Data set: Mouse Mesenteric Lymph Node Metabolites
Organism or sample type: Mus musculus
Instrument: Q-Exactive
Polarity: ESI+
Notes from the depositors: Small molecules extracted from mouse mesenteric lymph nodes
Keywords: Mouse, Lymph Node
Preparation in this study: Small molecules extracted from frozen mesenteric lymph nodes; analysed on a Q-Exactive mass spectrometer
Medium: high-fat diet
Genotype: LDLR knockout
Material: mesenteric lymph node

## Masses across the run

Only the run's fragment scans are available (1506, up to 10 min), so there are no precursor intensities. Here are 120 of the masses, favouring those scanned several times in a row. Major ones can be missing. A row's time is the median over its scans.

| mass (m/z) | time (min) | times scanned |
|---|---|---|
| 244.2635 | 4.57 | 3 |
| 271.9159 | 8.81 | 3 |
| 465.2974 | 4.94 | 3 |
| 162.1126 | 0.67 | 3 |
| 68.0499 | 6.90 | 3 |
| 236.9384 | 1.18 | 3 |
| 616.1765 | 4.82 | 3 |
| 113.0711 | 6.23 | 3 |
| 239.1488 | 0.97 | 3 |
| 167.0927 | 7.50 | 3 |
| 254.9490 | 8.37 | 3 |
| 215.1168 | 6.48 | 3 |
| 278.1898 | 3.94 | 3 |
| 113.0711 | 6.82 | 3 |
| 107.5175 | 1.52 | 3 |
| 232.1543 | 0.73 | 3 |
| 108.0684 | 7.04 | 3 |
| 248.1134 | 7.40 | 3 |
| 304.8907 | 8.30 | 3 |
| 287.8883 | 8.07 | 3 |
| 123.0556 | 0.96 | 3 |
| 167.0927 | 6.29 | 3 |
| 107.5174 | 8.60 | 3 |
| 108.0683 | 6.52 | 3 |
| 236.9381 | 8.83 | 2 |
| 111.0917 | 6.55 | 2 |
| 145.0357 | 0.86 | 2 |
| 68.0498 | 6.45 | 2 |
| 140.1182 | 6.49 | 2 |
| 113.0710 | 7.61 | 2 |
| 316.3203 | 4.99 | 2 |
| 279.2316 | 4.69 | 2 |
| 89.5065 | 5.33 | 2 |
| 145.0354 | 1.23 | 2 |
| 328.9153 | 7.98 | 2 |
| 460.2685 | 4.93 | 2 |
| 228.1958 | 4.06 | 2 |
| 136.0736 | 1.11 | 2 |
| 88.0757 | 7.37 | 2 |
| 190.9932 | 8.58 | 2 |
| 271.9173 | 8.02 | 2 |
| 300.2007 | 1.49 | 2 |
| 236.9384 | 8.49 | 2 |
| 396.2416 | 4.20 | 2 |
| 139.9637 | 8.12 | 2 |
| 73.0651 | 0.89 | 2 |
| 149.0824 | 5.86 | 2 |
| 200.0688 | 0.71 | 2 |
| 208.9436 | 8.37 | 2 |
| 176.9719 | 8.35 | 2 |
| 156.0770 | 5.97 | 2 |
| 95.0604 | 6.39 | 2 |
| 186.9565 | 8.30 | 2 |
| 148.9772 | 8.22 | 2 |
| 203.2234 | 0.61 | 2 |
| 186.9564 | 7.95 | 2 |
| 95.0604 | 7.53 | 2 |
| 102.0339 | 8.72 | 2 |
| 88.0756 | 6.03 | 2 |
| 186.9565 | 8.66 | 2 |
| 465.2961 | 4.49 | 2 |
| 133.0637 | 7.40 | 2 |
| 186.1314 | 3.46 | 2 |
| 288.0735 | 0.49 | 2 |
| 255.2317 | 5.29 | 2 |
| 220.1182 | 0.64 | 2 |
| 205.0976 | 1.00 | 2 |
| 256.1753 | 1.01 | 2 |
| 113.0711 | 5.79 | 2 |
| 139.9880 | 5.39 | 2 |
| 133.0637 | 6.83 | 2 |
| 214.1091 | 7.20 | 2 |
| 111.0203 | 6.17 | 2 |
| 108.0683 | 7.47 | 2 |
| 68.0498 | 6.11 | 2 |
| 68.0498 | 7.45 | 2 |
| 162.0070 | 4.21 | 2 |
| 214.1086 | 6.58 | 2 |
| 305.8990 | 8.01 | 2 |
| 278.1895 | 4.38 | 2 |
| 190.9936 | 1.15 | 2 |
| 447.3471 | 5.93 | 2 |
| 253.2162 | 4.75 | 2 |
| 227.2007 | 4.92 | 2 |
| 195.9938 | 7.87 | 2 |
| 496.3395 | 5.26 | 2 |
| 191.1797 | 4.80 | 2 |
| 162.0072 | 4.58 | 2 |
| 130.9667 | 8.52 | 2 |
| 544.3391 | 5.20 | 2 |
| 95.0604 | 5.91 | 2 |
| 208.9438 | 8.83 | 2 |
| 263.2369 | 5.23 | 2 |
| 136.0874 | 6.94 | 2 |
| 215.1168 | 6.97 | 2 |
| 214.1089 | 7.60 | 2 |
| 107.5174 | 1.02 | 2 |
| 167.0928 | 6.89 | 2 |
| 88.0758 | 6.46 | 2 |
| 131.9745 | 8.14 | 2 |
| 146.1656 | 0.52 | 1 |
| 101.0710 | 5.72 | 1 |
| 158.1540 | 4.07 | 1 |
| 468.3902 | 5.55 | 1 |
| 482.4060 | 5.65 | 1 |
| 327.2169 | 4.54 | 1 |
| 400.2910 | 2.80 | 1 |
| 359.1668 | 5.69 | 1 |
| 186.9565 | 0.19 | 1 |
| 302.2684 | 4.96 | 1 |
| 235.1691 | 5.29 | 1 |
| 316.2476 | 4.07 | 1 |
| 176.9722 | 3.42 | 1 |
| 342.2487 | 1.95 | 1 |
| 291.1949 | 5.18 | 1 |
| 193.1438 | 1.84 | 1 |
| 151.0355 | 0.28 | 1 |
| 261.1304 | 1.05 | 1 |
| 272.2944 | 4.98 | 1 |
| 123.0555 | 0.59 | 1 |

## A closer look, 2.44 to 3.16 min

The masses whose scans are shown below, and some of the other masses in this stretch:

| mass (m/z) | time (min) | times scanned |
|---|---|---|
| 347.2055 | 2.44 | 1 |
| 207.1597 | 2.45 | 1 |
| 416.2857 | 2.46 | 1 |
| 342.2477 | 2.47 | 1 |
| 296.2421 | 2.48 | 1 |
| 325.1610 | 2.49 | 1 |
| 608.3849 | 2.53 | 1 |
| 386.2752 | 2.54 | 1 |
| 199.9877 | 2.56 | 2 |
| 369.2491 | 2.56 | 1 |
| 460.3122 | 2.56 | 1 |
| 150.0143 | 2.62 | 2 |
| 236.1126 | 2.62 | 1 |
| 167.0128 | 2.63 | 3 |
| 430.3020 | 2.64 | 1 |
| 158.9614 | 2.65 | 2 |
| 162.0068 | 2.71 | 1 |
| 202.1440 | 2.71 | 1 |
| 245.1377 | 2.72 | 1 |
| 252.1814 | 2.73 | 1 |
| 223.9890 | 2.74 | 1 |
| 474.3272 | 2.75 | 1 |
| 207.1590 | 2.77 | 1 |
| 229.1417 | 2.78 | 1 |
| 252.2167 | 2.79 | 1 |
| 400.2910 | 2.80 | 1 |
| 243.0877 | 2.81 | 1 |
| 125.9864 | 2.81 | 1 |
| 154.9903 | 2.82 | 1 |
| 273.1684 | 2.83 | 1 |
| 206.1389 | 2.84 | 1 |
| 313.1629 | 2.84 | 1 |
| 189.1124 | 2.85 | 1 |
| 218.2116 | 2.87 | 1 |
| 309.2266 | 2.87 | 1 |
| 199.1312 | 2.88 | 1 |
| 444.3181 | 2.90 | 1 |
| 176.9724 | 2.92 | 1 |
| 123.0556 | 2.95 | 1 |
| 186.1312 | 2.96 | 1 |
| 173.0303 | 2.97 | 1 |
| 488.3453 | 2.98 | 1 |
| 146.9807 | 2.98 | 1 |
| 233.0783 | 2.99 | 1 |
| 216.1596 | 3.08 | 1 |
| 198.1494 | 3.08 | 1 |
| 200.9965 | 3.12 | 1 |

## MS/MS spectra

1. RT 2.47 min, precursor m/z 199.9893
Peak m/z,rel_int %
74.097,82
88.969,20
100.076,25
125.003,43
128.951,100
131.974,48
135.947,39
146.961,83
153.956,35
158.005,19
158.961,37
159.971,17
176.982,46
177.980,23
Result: Reads as inorganic or metal-containing ion. Confidence 0.80.

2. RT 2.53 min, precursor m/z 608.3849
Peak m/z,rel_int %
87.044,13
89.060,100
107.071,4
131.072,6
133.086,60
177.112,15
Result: [M+NH4]+ of C26H54O14. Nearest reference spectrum HO-PEG13-OH, O(CCOCCOCCOCCOCCO)CCOCCOCCOCCOCCOCCOCCOCCO; the fit is partial, so an isomer is as likely.
Peak assignments: 87.044 = C4H7O2+; 89.060 = C4H9O2+; 133.086 = C6H13O3+; 177.112 = C8H17O4+

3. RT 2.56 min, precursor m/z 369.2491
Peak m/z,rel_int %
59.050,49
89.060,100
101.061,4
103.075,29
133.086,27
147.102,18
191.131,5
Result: C17H37O8+; most likely C17H36O8 as [M+H]+. No structure assigned. Confidence 0.98. Likely class: Organooxygen compounds.
Peak assignments: 59.050 = C3H7O+; 89.060 = C4H9O2+; 101.061 = C5H9O2+; 103.075 = C5H11O2+; 133.086 = C6H13O3+; 147.102 = C7H15O3+

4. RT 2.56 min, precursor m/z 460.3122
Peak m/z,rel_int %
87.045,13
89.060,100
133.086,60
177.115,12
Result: C20H46NO10+; most likely C20H42O10 as [M+NH4]+. No structure assigned. Confidence 0.97. Likely class: Organooxygen compounds.
Peak assignments: 87.045 = C4H7O2+; 89.060 = C4H9O2+; 133.086 = C6H13O3+; 177.115 = C11H15NO+•
Candidates for C20H42O10 [M+NH4]+, with the chance of each: OCCOCCOCCOCCOCCCCOCCOCCOCCOCCO 0.48; PEG-10EO, CCOCCOCCOCCOCCOCCOCCOCCOCCOCCO 0.08; none of these 0.44

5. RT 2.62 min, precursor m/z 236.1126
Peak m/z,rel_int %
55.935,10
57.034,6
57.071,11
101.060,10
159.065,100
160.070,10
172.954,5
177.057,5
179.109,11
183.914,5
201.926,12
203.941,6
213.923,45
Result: Likely triacetin, CC(=O)OCC(COC(C)=O)OC(C)=O (C9H14O6, [M+NH4]+). Confidence 0.73.
Peak assignments: 57.034 = C3H5O+; 57.071 = C4H9+; 101.060 = C5H9O2+; 159.065 = C7H11O4+ loss of C2H7NO2
Candidates for C9H14O6 [M+NH4]+, with the chance of each: triacetin, CC(=O)OCC(COC(C)=O)OC(C)=O 0.73; 1,1-diacetyloxypropan-2-yl acetate, CC(=O)OC(C)C(OC(C)=O)OC(C)=O 0.09; 2,2-diacetyloxypropyl acetate, CC(=O)OCC(C)(OC(C)=O)OC(C)=O 0.04; none of these 0.14

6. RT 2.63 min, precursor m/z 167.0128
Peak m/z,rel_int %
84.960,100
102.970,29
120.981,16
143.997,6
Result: Reads as inorganic or metal-containing ion. Confidence 0.80.

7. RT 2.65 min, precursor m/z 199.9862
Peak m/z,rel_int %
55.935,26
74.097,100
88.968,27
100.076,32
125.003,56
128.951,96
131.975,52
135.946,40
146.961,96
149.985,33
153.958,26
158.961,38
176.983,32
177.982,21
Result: Reads as inorganic or metal-containing ion. Confidence 0.80.

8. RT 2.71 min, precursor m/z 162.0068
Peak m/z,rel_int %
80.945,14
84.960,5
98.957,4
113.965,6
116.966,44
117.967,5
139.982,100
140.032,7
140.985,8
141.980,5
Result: Reads as inorganic or metal-containing ion. Confidence 0.80.

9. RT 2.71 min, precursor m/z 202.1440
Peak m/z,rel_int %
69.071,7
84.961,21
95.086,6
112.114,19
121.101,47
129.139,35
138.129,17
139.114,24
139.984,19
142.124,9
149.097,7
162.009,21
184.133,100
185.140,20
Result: C10H20NO3+; most likely C10H19NO3 as [M+H]+. No structure assigned.

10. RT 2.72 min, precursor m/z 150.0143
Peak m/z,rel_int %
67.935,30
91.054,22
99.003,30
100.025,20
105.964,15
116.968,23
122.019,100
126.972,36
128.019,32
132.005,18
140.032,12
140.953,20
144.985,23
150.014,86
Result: Mass differences fit CO to 122.019. No confident formula. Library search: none.

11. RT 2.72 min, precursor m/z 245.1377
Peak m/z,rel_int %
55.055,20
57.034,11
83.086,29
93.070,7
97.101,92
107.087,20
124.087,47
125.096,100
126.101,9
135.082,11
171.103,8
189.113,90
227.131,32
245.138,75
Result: Ion formula C12H21O5+; adduct and structure open. Confidence 0.99.
Peak assignments: 55.055 = C4H7+; 57.034 = C3H5O+; 83.086 = C6H11+; 93.070 = C7H9+; 97.101 = C7H13+; 125.096 = C8H13O+; 189.113 = C9H17O4+ loss of C3H4O; 245.138 = precursor

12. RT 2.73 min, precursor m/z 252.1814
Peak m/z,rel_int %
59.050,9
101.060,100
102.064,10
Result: Ion formula probably C11H26NO5+. Confidence 0.80.
Peak assignments: 59.050 = C3H7O+; 101.060 = C5H9O2+

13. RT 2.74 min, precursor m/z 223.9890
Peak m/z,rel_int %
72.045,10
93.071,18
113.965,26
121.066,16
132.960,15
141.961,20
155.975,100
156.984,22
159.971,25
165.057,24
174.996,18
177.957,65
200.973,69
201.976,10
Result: Reads as inorganic or metal-containing ion. Confidence 0.80.

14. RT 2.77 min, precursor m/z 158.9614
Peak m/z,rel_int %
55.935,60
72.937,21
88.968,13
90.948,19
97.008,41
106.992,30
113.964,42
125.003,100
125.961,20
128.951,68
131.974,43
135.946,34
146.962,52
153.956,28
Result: Reads as salt cluster ion. Confidence 0.80.

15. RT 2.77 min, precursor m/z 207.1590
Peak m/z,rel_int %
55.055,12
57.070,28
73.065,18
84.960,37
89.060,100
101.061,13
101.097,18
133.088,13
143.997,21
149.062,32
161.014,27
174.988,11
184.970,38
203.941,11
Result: Likely Triethylene glycol monobutyl ether, CCCCOCCOCCOCCO (C10H22O4, [M+H]+). Much of the strong signal is not assigned to this ion.

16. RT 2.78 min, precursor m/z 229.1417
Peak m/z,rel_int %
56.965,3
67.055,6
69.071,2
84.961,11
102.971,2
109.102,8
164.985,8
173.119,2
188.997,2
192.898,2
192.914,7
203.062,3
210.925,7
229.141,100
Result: Comes out with scan 15, and together they fit one molecule, C10H22O4, as [M+H]+ there and [M+Na]+ here. From this scan alone: Reads as inorganic or metal-containing ion. This scan alone may not settle the call. Confidence 0.78.

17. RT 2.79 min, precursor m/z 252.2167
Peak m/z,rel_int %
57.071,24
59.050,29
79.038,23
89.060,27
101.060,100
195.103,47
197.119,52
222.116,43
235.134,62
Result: Small ions: 79.038 C2H7O3+. No confident formula. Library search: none.

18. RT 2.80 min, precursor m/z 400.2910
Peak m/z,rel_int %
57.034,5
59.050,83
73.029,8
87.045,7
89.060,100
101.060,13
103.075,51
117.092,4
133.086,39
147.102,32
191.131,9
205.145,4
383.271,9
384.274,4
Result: C18H42NO8+; most likely C18H38O8 as [M+NH4]+. No structure assigned. Confidence 0.98. Likely class: Organooxygen compounds.
Peak assignments: 57.034 = C3H5O+; 59.050 = C3H7O+; 73.029 = C3H5O2+; 87.045 = C4H7O2+; 89.060 = C4H9O2+; 101.060 = C5H9O2+; 103.075 = C5H11O2+; 117.092 = C6H13O2+; 133.086 = C6H13O3+; 147.102 = C7H15O3+

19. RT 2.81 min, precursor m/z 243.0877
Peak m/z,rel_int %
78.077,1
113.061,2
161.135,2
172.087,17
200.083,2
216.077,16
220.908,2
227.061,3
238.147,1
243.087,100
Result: Likely lumichrome, Cc1cc2nc3[nH]c(=O)[nH]c(=O)c3nc2cc1C (C12H10N4O2, [M+H]+). Confidence 0.72. Likely class: Pteridines and derivatives.
Peak assignments: 172.087 = C10H10N3+ loss of C2HNO2; 200.083 = C11H10N3O+ loss of HNCO; 216.077 = C11H10N3O2+ loss of HCN; 243.087 = precursor
Candidates for C12H10N4O2 [M+H]+, with the chance of each: lumichrome, Cc1cc2nc3[nH]c(=O)[nH]c(=O)c3nc2cc1C 0.72; Cc1cc(C)c2nc3c(=O)[nH][nH]c(=O)c3nc2c1 0.03; none of these 0.25

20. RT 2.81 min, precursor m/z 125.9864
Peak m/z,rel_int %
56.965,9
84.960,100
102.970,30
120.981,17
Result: Likely calcium adduct ion: CaC3H4NO2+. Confidence 0.65.

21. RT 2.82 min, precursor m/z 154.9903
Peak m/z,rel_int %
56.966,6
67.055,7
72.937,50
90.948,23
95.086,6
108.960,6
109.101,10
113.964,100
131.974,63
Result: Reads as inorganic or metal-containing ion. Confidence 0.80.

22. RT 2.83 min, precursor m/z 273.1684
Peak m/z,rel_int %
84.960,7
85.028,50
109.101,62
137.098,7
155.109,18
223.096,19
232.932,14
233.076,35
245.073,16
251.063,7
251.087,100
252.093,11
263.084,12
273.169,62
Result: Small ions: 109.101 C8H13+, 85.028 C4H5O2+. No confident formula. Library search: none.

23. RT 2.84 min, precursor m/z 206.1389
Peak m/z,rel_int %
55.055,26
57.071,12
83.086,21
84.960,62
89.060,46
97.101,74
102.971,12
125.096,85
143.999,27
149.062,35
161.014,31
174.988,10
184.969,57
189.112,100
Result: C9H20NO4+; most likely C9H16O4 as [M+NH4]+. No structure assigned. Confidence 0.96.
Peak assignments: 55.055 = C4H7+; 57.071 = C4H9+; 83.086 = C6H11+; 89.060 = C4H9O2+; 97.101 = C7H13+; 125.096 = C8H13O+; 189.112 = C9H17O4+ loss of NH3

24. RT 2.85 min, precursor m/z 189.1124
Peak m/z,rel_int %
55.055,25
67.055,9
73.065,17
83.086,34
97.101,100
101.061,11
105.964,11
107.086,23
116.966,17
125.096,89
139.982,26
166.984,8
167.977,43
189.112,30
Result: Comes out with scan 23, and together they fit one molecule, C9H16O4, as [M+NH4]+ there and [M+H]+ here. That would make the ion C9H17O4+.
Peak assignments: 55.055 = C4H7+; 67.055 = C5H7+; 73.065 = C4H9O+; 83.086 = C6H11+; 97.101 = C7H13+ loss of C2H4O4; 101.061 = C5H9O2+ loss of C4H8O2; 107.086 = C8H11+; 125.096 = C8H13O+ loss of CH2O2 + H2O; 189.112 = precursor
Candidates for C9H16O4 [M+H]+, with the chance of each: Azelaic acid, O=C(O)CCCCCCCC(=O)O 0.49; 3-ethylheptanedioic acid, CCC(CCCC(=O)O)CC(=O)O 0.03; 3,4-dimethylheptanedioic acid, CC(CCC(=O)O)C(C)CC(=O)O 0.03; none of these 0.45

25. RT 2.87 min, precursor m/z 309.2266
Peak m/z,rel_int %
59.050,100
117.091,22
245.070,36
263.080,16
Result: C15H33O6+; most likely C15H32O6 as [M+H]+. No structure assigned. This scan alone may not settle the call. Confidence 0.91.
Peak assignments: 59.050 = C3H7O+; 117.091 = C6H13O2+
Candidates for C15H32O6 [M+H]+, with the chance of each: PPG (5), CC(O)COC(C)COC(C)COC(C)COC(C)CO 0.26; CC(O)COCC(C)OC(C)COCC(C)OC(C)CO 0.07; CC(O)COC(C)COCC(C)OCC(C)OCC(C)O 0.03; OCCCOCCCOCCCOCCCOCCCO 0.03; none of these 0.61

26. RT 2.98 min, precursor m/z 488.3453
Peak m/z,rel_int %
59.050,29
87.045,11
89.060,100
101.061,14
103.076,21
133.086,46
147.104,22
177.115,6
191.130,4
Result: Ion formula C22H50NO10+; adduct and structure open. Confidence 0.99. Likely class: Organooxygen compounds.
Peak assignments: 59.050 = C3H7O+; 87.045 = C4H7O2+; 89.060 = C4H9O2+; 103.076 = C5H11O2+; 133.086 = C6H13O3+

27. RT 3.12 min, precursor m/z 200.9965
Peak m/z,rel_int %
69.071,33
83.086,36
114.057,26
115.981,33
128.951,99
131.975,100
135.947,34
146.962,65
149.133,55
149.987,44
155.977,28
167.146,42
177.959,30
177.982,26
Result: No confident formula. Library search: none.

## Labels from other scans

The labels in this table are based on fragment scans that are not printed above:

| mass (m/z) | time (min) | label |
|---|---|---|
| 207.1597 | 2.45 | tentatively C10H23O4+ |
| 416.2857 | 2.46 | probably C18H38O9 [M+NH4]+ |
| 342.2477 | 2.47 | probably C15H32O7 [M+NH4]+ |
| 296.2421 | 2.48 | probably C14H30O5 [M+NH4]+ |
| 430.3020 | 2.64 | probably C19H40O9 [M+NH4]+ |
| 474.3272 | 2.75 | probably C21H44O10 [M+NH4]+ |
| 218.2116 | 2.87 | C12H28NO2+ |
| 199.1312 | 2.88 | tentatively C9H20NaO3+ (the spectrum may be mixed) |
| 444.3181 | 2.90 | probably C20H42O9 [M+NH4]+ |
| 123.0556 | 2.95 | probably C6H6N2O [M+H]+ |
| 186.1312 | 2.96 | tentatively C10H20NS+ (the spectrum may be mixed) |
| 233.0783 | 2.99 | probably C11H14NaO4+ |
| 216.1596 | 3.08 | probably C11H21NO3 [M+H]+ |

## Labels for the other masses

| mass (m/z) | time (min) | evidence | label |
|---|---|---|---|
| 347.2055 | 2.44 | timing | probably [M+Na]+ of the molecule that gives 342.2477 (C15H32O7) |
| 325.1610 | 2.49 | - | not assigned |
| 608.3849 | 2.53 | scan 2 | tentatively HO-PEG13-OH or an isomer, C26H54O14 [M+NH4]+, usually a lab contaminant |
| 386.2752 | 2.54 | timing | probably [M+NH4]+ of the molecule that gives 369.2491 (C17H36O8) |
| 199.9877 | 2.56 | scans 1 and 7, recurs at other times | probably an inorganic or metal-containing ion (perhaps background, or a peak's tail) |
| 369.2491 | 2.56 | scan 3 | probably C17H36O8 [M+H]+ |
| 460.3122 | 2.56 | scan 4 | probably C20H42O10 [M+NH4]+ |
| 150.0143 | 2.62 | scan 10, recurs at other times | not assigned (perhaps background, or a peak's tail) |
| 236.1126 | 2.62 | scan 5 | likely triacetin, C9H14O6 [M+NH4]+ |
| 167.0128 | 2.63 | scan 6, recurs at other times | probably an inorganic or metal-containing ion (perhaps background, or a peak's tail) |
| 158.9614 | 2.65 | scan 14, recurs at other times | probably a salt cluster ion (perhaps background, or a peak's tail) |
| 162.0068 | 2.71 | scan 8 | probably an inorganic or metal-containing ion |
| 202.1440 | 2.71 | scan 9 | probably C10H19NO3 [M+H]+ |
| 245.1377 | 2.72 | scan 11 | C12H21O5+ |
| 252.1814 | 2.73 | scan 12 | tentatively C11H26NO5+ |
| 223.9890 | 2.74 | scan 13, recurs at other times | probably an inorganic or metal-containing ion (perhaps background, or a peak's tail) |
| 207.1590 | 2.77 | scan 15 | likely Triethylene glycol monobutyl ether, C10H22O4 [M+H]+ (the spectrum may be mixed), usually a lab contaminant |
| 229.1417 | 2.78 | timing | probably [M+Na]+ of the molecule that gives 207.1590 (likely Triethylene glycol monobutyl ether), usually a lab contaminant |
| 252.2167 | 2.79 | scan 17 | not assigned |
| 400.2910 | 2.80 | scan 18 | probably C18H38O8 [M+NH4]+ |
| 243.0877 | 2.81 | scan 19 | likely lumichrome, C12H10N4O2 [M+H]+ |
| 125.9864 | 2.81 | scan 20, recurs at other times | probably a calcium adduct ion (perhaps background, or a peak's tail) |
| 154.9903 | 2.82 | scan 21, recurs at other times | probably an inorganic or metal-containing ion (perhaps background, or a peak's tail) |
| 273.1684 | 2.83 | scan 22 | not assigned |
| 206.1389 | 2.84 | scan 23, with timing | probably [M+NH4]+ of the molecule that gives 189.1124 (C9H16O4) |
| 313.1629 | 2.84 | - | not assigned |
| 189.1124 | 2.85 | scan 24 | probably C9H16O4 [M+H]+ |
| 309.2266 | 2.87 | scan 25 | probably C15H32O6 [M+H]+ |
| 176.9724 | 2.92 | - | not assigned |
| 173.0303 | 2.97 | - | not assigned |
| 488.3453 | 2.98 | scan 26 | C22H50NO10+ |
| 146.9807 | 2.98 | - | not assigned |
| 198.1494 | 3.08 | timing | probably [M+H-H2O]+ of the molecule that gives 216.1596 (C11H21NO3) |
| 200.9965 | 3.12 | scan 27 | not assigned |

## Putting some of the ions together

- At 2.47 min, 2 masses probably come from one molecule, C15H32O7: 342.2477 [M+NH4]+ and 347.2055 [M+Na]+.
- At 2.56 min, 2 masses probably come from one molecule, C17H36O8: 369.2491 [M+H]+ and 386.2752 [M+NH4]+.
- At 2.77 min, 2 masses probably come from one molecule, likely Triethylene glycol monobutyl ether (C10H22O4), usually a lab contaminant: 207.1590 [M+H]+ and 229.1417 [M+Na]+.
- At 2.85 min, 2 masses probably come from one molecule, C9H16O4: 189.1124 [M+H]+ and 206.1389 [M+NH4]+.
- At 3.08 min, 2 masses probably come from one molecule, C11H21NO3: 216.1596 [M+H]+ and 198.1494 [M+H-H2O]+.